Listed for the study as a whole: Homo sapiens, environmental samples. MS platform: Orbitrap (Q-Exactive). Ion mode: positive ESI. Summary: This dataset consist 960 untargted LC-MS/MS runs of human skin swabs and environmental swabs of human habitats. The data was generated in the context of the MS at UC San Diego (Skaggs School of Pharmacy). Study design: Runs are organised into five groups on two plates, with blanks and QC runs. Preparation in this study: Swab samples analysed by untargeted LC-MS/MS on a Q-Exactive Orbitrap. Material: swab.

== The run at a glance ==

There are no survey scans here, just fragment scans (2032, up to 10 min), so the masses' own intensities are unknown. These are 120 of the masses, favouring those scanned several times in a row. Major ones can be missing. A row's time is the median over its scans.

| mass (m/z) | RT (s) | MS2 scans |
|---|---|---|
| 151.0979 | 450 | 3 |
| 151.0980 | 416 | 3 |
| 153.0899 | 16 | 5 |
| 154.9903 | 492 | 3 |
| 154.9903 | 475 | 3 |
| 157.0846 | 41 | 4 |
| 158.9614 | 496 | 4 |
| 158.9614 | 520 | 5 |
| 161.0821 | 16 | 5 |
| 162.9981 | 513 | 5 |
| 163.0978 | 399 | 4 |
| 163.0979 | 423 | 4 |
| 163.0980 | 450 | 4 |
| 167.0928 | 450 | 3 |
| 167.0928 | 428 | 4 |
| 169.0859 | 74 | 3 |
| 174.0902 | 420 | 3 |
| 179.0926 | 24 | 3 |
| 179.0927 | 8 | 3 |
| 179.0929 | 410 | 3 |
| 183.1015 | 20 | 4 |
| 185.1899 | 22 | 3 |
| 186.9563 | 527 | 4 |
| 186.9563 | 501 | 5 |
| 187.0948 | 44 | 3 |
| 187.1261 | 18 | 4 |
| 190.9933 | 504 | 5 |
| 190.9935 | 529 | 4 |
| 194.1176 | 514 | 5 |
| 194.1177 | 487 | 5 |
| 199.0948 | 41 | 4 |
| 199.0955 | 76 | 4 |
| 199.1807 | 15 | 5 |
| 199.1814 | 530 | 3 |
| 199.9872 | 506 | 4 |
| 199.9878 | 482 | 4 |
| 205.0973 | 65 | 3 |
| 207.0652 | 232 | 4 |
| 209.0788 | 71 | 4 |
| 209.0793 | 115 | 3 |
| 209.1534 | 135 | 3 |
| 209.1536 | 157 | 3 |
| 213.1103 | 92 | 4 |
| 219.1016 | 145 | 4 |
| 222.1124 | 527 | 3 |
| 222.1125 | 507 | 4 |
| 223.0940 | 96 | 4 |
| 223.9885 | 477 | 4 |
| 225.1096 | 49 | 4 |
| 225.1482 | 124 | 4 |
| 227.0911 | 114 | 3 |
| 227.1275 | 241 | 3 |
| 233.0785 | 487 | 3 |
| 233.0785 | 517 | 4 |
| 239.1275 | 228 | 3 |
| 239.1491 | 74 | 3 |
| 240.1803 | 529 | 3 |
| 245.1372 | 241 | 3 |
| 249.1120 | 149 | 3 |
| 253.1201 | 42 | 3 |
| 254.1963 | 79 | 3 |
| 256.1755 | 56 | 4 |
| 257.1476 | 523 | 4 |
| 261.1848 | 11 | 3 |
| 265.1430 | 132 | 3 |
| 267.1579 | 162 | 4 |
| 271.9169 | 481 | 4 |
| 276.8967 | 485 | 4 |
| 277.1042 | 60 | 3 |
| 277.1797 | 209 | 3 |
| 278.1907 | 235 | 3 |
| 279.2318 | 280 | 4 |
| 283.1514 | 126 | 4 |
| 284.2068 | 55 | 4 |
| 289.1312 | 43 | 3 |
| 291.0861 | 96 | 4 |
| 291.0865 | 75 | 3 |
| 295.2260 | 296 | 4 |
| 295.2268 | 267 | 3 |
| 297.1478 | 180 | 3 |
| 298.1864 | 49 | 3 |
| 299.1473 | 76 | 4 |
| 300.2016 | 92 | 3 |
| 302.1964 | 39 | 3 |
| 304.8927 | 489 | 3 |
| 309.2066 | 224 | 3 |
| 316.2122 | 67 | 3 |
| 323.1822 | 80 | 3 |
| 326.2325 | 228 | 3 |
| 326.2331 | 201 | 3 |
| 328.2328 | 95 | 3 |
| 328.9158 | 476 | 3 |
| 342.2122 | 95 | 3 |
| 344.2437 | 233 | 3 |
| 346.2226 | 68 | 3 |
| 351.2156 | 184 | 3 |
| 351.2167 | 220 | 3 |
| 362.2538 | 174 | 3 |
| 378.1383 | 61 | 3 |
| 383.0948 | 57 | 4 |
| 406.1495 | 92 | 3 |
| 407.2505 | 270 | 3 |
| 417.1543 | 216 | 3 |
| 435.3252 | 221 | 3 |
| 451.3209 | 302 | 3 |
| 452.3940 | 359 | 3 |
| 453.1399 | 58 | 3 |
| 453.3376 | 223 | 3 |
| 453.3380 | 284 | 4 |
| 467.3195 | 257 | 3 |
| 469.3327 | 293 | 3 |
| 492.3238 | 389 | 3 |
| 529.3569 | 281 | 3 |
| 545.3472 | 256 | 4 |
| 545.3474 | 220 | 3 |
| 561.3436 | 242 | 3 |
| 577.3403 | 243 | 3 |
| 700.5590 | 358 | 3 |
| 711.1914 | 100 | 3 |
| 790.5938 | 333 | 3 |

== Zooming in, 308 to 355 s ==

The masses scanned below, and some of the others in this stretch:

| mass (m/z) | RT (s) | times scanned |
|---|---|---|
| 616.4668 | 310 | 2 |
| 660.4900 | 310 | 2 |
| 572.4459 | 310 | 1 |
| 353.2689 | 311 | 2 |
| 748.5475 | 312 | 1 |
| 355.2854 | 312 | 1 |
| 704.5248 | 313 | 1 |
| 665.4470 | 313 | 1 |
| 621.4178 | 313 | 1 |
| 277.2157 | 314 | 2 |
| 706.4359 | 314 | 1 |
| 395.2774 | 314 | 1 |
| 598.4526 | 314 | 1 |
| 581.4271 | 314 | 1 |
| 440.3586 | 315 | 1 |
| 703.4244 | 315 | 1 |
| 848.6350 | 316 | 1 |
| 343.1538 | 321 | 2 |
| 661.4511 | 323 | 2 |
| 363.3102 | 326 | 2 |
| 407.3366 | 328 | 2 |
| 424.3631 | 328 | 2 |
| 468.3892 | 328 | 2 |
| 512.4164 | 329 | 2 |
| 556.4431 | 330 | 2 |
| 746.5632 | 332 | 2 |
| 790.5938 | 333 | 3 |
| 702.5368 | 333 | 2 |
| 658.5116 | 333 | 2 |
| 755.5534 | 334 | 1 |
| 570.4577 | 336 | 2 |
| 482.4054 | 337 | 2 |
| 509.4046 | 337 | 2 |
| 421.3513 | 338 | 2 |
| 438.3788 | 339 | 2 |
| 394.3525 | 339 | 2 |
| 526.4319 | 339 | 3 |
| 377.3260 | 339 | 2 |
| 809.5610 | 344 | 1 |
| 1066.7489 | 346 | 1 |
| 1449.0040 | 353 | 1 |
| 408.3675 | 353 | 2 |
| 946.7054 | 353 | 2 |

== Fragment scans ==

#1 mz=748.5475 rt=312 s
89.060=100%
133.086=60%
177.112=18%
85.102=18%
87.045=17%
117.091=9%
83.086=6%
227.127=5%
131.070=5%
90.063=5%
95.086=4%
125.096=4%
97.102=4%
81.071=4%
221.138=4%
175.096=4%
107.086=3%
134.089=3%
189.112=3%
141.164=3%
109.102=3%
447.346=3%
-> Formula candidates: C40H79NO9P+, score 0.83. Top candidate: [M+H]+ of C40H78NO9P. Under C40H79NO9P+: peaks explained: 227.127 C12H19O4+, 131.070 C6H11O3+, 117.091 C6H13O2+, 97.102 C7H13+, 95.086 C7H11+, 87.045 C4H7O2+, 85.102 C6H13+, 83.086 C6H11+, 81.071 C6H9+.

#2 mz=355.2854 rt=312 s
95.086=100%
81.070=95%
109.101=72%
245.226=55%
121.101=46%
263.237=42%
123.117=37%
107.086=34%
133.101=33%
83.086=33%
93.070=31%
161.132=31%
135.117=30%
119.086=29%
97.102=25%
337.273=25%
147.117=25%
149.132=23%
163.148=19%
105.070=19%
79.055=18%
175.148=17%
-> Ion C21H39O4+, likely [M+H]+ of C21H38O4; structure open.
Assigned peaks:
m/z 79.055 C6H7+
m/z 81.070 C6H9+
m/z 83.086 C6H11+
m/z 93.070 C7H9+
m/z 95.086 C7H11+
m/z 97.102 C7H13+
m/z 105.070 C8H9+
m/z 107.086 C8H11+
m/z 109.101 C8H13+
m/z 119.086 C9H11+
m/z 121.101 C9H13+
m/z 123.117 C9H15+
m/z 135.117 C10H15+
m/z 147.117 C11H15+
m/z 149.132 C11H17+
m/z 161.132 C12H17+
m/z 163.148 C12H19+ (loss of C9H20O4)
m/z 175.148 C13H19+
m/z 245.226 C18H29+
m/z 263.237 C18H31O+ (loss of C3H8O3)
m/z 337.273 C21H37O3+ (loss of H2O)

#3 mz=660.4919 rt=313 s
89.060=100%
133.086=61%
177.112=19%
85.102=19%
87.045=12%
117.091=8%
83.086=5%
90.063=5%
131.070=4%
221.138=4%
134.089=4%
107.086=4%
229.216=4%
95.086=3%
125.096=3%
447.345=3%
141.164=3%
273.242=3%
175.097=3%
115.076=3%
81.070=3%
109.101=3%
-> [M+NH4]+ of C32H66O12; a weak lead is CCCCCCCCCCOCCOCCOCCOCCOCCOCCOCCOCCOCCOCCOCCO or something close to it.
Assigned peaks:
m/z 83.086 C6H11+
m/z 85.102 C6H13+
m/z 87.045 C4H7O2+
m/z 89.060 C4H9O2+
m/z 117.091 C6H13O2+
m/z 131.070 C6H11O3+
m/z 177.112 C8H17O4+
m/z 221.138 C10H21O5+

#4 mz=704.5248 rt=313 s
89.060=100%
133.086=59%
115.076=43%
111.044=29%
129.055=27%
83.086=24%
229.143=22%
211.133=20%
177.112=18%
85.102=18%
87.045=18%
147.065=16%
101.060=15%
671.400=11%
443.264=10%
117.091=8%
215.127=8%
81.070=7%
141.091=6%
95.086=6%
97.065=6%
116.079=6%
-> Fragments with one fitting formula: 117.091 C6H13O2+, 115.076 C6H11O2+, 111.044 C6H7O2+, 101.060 C5H9O2+, 97.065 C6H9O+, 95.086 C7H11+, 89.060 C4H9O2+, 87.045 C4H7O2+, 85.102 C6H13+, 83.086 C6H11+, 81.070 C6H9+. Commonly read as 89.060 (polyethylene glycol unit), though other structures fit. Formula candidates: C38H75NO8P+, score 0.25.

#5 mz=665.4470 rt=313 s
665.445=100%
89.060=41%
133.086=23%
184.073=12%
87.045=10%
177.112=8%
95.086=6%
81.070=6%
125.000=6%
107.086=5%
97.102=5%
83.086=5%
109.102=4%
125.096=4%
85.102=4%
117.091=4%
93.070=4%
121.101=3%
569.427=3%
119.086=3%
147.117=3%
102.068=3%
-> Elutes with scan 3, and the two masses fit one molecule, C32H66O12, as [M+NH4]+ there and [M+Na]+ here. The ion is then C32H66NaO12+.
Assigned peaks:
m/z 81.070 C6H9+
m/z 83.086 C6H11+
m/z 85.102 C6H13+
m/z 87.045 C4H7O2+
m/z 89.060 C4H9O2+
m/z 93.070 C7H9+
m/z 95.086 C7H11+
m/z 97.102 C7H13+
m/z 107.086 C8H11+
m/z 109.102 C8H13+
m/z 117.091 C6H13O2+
m/z 119.086 C9H11+
m/z 121.101 C9H13+
m/z 147.117 C11H15+
m/z 177.112 C8H17O4+
m/z 569.427 C29H61O10+ (loss of C3H5NaO2)
m/z 665.445 C32H66NaO12+ precursor

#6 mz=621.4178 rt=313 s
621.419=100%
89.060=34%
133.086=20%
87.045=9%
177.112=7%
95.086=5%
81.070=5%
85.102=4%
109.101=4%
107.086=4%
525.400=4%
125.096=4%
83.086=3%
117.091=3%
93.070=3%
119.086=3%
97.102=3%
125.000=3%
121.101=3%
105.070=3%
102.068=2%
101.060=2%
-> Ion C30H62NaO11+, likely [M+Na]+ of C30H62O11; structure open. Another ion of the same compound would help confirm this.
Assigned peaks:
m/z 81.070 C6H9+
m/z 83.086 C6H11+
m/z 85.102 C6H13+
m/z 87.045 C4H7O2+
m/z 89.060 C4H9O2+
m/z 93.070 C7H9+
m/z 95.086 C7H11+
m/z 97.102 C7H13+
m/z 101.060 C5H9O2+
m/z 105.070 C8H9+
m/z 107.086 C8H11+
m/z 109.101 C8H13+
m/z 117.091 C6H13O2+
m/z 119.086 C9H11+
m/z 121.101 C9H13+
m/z 177.112 C8H17O4+
m/z 525.400 C27H57O9+ (loss of C3H5NaO2)
m/z 621.419 C30H62NaO11+ precursor

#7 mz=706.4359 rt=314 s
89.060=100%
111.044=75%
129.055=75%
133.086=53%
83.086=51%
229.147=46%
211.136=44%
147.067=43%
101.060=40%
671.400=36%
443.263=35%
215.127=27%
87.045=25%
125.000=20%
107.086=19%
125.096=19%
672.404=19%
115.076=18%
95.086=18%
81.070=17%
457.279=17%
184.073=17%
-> Tentative composition C35H64NO13+. Another ion of the same compound would help confirm this.
Assigned peaks:
m/z 81.070 C6H9+
m/z 83.086 C6H11+
m/z 87.045 C4H7O2+
m/z 89.060 C4H9O2+
m/z 95.086 C7H11+
m/z 101.060 C5H9O2+
m/z 107.086 C8H11+
m/z 111.044 C6H7O2+
m/z 115.076 C6H11O2+
m/z 129.055 C6H9O3+
m/z 211.136 C15H17N+•
m/z 215.127 C11H19O4+
m/z 229.147 C15H19NO+•
m/z 443.263 C23H39O8+
m/z 457.279 C24H41O8+
m/z 671.400 C35H59O12+ (loss of H2O + NH3)

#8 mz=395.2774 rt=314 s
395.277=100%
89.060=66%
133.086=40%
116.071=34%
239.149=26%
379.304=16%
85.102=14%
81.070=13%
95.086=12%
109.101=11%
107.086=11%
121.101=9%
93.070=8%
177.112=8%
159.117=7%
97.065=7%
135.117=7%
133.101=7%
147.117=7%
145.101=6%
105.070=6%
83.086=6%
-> Tentative composition C21H40NaO5+.
Assigned peaks:
m/z 81.070 C6H9+
m/z 83.086 C6H11+
m/z 85.102 C6H13+
m/z 93.070 C7H9+
m/z 95.086 C7H11+
m/z 97.065 C6H9O+
m/z 105.070 C8H9+
m/z 107.086 C8H11+
m/z 109.101 C8H13+
m/z 121.101 C9H13+
m/z 135.117 C10H15+
m/z 145.101 C11H13+
m/z 147.117 C11H15+
m/z 159.117 C12H15+
m/z 395.277 C21H40NaO5+ precursor

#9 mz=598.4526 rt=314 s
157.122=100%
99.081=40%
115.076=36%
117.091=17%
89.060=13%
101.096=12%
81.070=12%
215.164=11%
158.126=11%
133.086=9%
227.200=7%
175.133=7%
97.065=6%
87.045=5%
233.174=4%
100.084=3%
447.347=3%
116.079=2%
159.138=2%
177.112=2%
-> Ion C30H64NO10+, likely [M+NH4]+ of C30H60O10; structure open.
Assigned peaks:
m/z 81.070 C6H9+
m/z 87.045 C4H7O2+
m/z 89.060 C4H9O2+
m/z 97.065 C6H9O+
m/z 99.081 C6H11O+
m/z 101.096 C6H13O+
m/z 115.076 C6H11O2+
m/z 117.091 C6H13O2+
m/z 157.122 C9H17O2+
m/z 175.133 C9H19O3+
m/z 215.164 C12H23O3+
m/z 227.200 C14H27O2+
Ranked candidates for C30H60O10 [M+NH4]+:
C=CCOCC(C)OCC(C)OCC(C)OCC(C)OCC(C)OCC(C)OCC(C)OCC(C)OCC(C)O (in silico): 16%
C=CCOC(C)COC(C)COC(C)COC(C)COC(C)COC(C)COC(C)COC(C)COC(C)CO (in silico): 4%
1,5,9,13,17,21,25,29,33,37-decaoxacyclotetracontane, C1COCCCOCCCOCCCOCCCOCCCOCCCOCCCOCCCOCCCOC1: 3%
other: 77%

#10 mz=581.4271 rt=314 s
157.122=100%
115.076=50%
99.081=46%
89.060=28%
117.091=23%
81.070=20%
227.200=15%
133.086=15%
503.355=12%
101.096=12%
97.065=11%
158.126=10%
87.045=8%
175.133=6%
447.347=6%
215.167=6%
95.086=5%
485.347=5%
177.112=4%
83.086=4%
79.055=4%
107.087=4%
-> Appears at about the same time as scan 9, and together they fit one molecule, C30H60O10, as [M+NH4]+ there and [M+H]+ here. That would make the ion C30H61O10+.
Assigned peaks:
m/z 81.070 C6H9+
m/z 83.086 C6H11+
m/z 87.045 C4H7O2+
m/z 89.060 C4H9O2+
m/z 95.086 C7H11+
m/z 97.065 C6H9O+
m/z 99.081 C6H11O+
m/z 101.096 C6H13O+
m/z 115.076 C6H11O2+
m/z 117.091 C6H13O2+
m/z 157.122 C9H17O2+
m/z 175.133 C9H19O3+
m/z 177.112 C8H17O4+
m/z 227.200 C14H27O2+
m/z 447.347 C28H47O4+
m/z 485.347 C27H49O7+
Ranked candidates for C30H60O10 [M+H]+:
C=CCOCC(C)OCC(C)OCC(C)OCC(C)OCC(C)OCC(C)OCC(C)OCC(C)OCC(C)O (in silico): 6%
1,5,9,13,17,21,25,29,33,37-decaoxacyclotetracontane, C1COCCCOCCCOCCCOCCCOCCCOCCCOCCCOCCCOCCCOC1: 5%
other: 89%

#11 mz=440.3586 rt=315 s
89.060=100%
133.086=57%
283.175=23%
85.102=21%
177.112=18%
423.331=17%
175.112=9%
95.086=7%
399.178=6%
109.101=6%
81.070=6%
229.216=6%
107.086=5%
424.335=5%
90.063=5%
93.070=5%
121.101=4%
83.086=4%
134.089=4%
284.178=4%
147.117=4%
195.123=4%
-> [M+NH4]+ of C22H46O7; a weak lead is CCCCCCCCCCOCCOCCOCCOCCOCCOCCO or something close to it.
Assigned peaks:
m/z 81.070 C6H9+
m/z 83.086 C6H11+
m/z 85.102 C6H13+
m/z 89.060 C4H9O2+
m/z 93.070 C7H9+
m/z 95.086 C7H11+
m/z 107.086 C8H11+
m/z 109.101 C8H13+
m/z 121.101 C9H13+
m/z 175.112 C12H15O+
m/z 177.112 C8H17O4+
m/z 229.216 C14H29O2+
m/z 283.175 C12H27O7+ (loss of C10H23N)
m/z 423.331 C22H47O7+ (loss of NH3)
Ranked candidates for C22H46O7 [M+NH4]+:
CCCCCCCCCCOCCOCCOCCOCCOCCOCCO: 39%
CC(C)CCCCCCCOCCOCCOCCOCCOCCOCCO: 6%
other: 55%

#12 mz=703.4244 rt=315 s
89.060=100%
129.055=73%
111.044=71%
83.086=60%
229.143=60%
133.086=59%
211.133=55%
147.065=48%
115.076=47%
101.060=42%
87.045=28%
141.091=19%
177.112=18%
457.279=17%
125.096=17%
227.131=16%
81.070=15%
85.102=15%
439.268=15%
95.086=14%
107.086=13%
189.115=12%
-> Tentative composition C36H63O13+. Another ion of the same compound would help confirm this.
Assigned peaks:
m/z 81.070 C6H9+
m/z 83.086 C6H11+
m/z 85.102 C6H13+
m/z 87.045 C4H7O2+
m/z 89.060 C4H9O2+
m/z 95.086 C7H11+
m/z 101.060 C5H9O2+
m/z 107.086 C8H11+
m/z 111.044 C6H7O2+
m/z 115.076 C6H11O2+
m/z 129.055 C6H9O3+
m/z 141.091 C8H13O2+
m/z 147.065 C6H11O4+
m/z 177.112 C8H17O4+
m/z 211.133 C12H19O3+
m/z 229.143 C12H21O4+
m/z 439.268 C24H39O7+
m/z 457.279 C24H41O8+

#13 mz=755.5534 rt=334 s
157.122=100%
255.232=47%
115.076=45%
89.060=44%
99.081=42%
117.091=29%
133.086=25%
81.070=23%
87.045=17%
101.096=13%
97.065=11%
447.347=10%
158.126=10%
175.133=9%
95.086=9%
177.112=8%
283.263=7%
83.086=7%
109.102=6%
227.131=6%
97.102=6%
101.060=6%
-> Tentative composition C39H79O13+.
Assigned peaks:
m/z 81.070 C6H9+
m/z 83.086 C6H11+
m/z 87.045 C4H7O2+
m/z 89.060 C4H9O2+
m/z 95.086 C7H11+
m/z 97.065 C6H9O+
m/z 97.102 C7H13+
m/z 99.081 C6H11O+
m/z 101.060 C5H9O2+
m/z 101.096 C6H13O+
m/z 109.102 C8H13+
m/z 115.076 C6H11O2+
m/z 117.091 C6H13O2+
m/z 157.122 C9H17O2+
m/z 175.133 C9H19O3+
m/z 177.112 C8H17O4+
m/z 255.232 C16H31O2+
m/z 283.263 C18H35O2+
Ranked candidates for C39H78O13 [M+H]+:
C=CCOCC(C)OCC(C)OCC(C)OCC(C)OCC(C)OCC(C)OCC(C)OCC(C)OCC(C)OCC(C)OCC(C)OCC(C)O (in silico): 12%
other: 88%

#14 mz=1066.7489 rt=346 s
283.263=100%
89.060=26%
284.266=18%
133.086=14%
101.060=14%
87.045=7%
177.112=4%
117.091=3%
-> Ion C52H108NO20+, likely [M+NH4]+ of C52H104O20; structure open.
Assigned peaks:
m/z 87.045 C4H7O2+
m/z 89.060 C4H9O2+
m/z 101.060 C5H9O2+
m/z 177.112 C8H17O4+
m/z 283.263 C18H35O2+
Ranked candidates for C52H104O20 [M+NH4]+:
CCCCCCCCCCCCCCCC(=O)OCCOCCOCCOCCOCCOCCOCCOCCOCCOCCOCCOCCOCCOCCOCCOCCOCCOCCO (in silico): 20%
other: 80%

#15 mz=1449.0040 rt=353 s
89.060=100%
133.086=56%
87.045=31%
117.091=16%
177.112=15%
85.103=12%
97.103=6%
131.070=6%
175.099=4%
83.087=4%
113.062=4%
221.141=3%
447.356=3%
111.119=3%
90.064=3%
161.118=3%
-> Fragments with one fitting formula: 117.091 C6H13O2+, 89.060 C4H9O2+, 87.045 C4H7O2+. Commonly read as 89.060 (polyethylene glycol unit), though other structures fit.

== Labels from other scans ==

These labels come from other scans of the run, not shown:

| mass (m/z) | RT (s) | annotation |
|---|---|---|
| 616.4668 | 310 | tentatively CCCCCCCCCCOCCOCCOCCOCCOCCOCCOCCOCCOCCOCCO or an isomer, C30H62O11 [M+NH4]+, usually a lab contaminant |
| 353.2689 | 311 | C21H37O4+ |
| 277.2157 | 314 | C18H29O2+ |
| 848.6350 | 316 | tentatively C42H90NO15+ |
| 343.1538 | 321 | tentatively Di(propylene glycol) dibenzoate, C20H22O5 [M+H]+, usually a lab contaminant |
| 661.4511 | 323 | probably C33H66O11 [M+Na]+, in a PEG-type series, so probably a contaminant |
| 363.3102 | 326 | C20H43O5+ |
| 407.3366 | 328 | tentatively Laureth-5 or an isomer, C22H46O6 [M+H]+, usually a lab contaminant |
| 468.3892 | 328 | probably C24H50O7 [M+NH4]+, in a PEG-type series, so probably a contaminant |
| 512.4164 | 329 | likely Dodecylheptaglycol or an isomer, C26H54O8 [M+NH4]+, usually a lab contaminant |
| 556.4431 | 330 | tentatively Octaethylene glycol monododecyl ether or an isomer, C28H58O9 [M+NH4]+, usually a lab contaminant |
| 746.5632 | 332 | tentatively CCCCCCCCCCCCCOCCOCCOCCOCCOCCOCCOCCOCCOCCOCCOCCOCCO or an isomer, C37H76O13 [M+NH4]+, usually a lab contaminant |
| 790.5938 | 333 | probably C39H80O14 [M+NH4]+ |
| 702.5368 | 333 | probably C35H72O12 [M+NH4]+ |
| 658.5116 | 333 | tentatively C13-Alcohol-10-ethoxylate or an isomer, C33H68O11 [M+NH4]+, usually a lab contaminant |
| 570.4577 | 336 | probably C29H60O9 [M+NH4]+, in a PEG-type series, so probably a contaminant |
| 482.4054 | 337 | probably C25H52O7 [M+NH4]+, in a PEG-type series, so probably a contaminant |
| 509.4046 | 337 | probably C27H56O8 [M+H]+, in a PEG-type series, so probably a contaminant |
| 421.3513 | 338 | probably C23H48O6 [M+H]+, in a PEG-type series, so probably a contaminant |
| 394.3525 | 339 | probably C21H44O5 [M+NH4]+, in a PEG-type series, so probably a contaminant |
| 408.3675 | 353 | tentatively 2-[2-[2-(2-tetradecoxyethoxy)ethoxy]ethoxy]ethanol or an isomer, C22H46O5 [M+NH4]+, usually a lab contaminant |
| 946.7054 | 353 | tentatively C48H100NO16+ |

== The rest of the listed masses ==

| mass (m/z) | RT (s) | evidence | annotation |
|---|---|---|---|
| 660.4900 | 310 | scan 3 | tentatively CCCCCCCCCCOCCOCCOCCOCCOCCOCCOCCOCCOCCOCCOCCO or an isomer, C32H66O12 [M+NH4]+, usually a lab contaminant |
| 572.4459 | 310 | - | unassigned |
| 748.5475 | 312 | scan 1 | unassigned |
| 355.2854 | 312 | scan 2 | probably C21H38O4 [M+H]+ |
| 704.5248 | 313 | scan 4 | unassigned |
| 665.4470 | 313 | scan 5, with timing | probably [M+Na]+ of the molecule that gives 660.4900 (tentatively CCCCCCCCCCOCCOCCOCCOCCOCCOCCOCCOCCOCCOCCOCCO or an isomer), usually a lab contaminant |
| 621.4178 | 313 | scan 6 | probably C30H62O11 [M+Na]+ |
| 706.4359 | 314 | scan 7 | tentatively C35H64NO13+ |
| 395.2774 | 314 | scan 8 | tentatively C21H40NaO5+ |
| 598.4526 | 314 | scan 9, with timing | probably [M+NH4]+ of the molecule that gives 581.4271 (C30H60O10) |
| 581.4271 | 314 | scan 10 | probably C30H60O10 [M+H]+ |
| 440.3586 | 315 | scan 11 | tentatively CCCCCCCCCCOCCOCCOCCOCCOCCOCCO or an isomer, C22H46O7 [M+NH4]+, usually a lab contaminant |
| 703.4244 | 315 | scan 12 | tentatively C36H63O13+ |
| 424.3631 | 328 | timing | probably [M+NH4]+ of the molecule that gives 407.3366 (tentatively Laureth-5 or an isomer), usually a lab contaminant |
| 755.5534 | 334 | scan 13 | tentatively C39H79O13+ |
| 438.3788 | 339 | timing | probably [M+NH4]+ of the molecule that gives 421.3513 (C23H48O6), in a PEG-type series, so probably a contaminant |
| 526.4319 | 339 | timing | probably [M+NH4]+ of the molecule that gives 509.4046 (C27H56O8), in a PEG-type series, so probably a contaminant |
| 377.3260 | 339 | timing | probably [M+H]+ of the molecule that gives 394.3525 (C21H44O5), in a PEG-type series, so probably a contaminant |
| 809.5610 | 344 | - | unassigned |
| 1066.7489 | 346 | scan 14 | probably C52H104O20 [M+NH4]+ |
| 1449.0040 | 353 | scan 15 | unassigned |

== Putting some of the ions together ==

- At 310 s, 2 masses probably come from one molecule, tentatively CCCCCCCCCCOCCOCCOCCOCCOCCOCCOCCOCCOCCOCCOCCO or an isomer (C32H66O12), usually a lab contaminant: 660.4900 [M+NH4]+ and 665.4470 [M+Na]+.
- At 314 s, 2 masses probably come from one molecule, C30H60O10: 581.4271 [M+H]+ and 598.4526 [M+NH4]+.
- At 328 s, 2 masses probably come from one molecule, tentatively Laureth-5 or an isomer (C22H46O6), usually a lab contaminant: 407.3366 [M+H]+ and 424.3631 [M+NH4]+.
- At 337 s, 2 masses probably come from one molecule, C27H56O8, in a PEG-type series, so probably a contaminant: 509.4046 [M+H]+ and 526.4319 [M+NH4]+.
- At 338 s, 2 masses probably come from one molecule, C23H48O6, in a PEG-type series, so probably a contaminant: 421.3513 [M+H]+ and 438.3788 [M+NH4]+.
- At 339 s, 2 masses probably come from one molecule, C21H44O5, in a PEG-type series, so probably a contaminant: 394.3525 [M+NH4]+ and 377.3260 [M+H]+.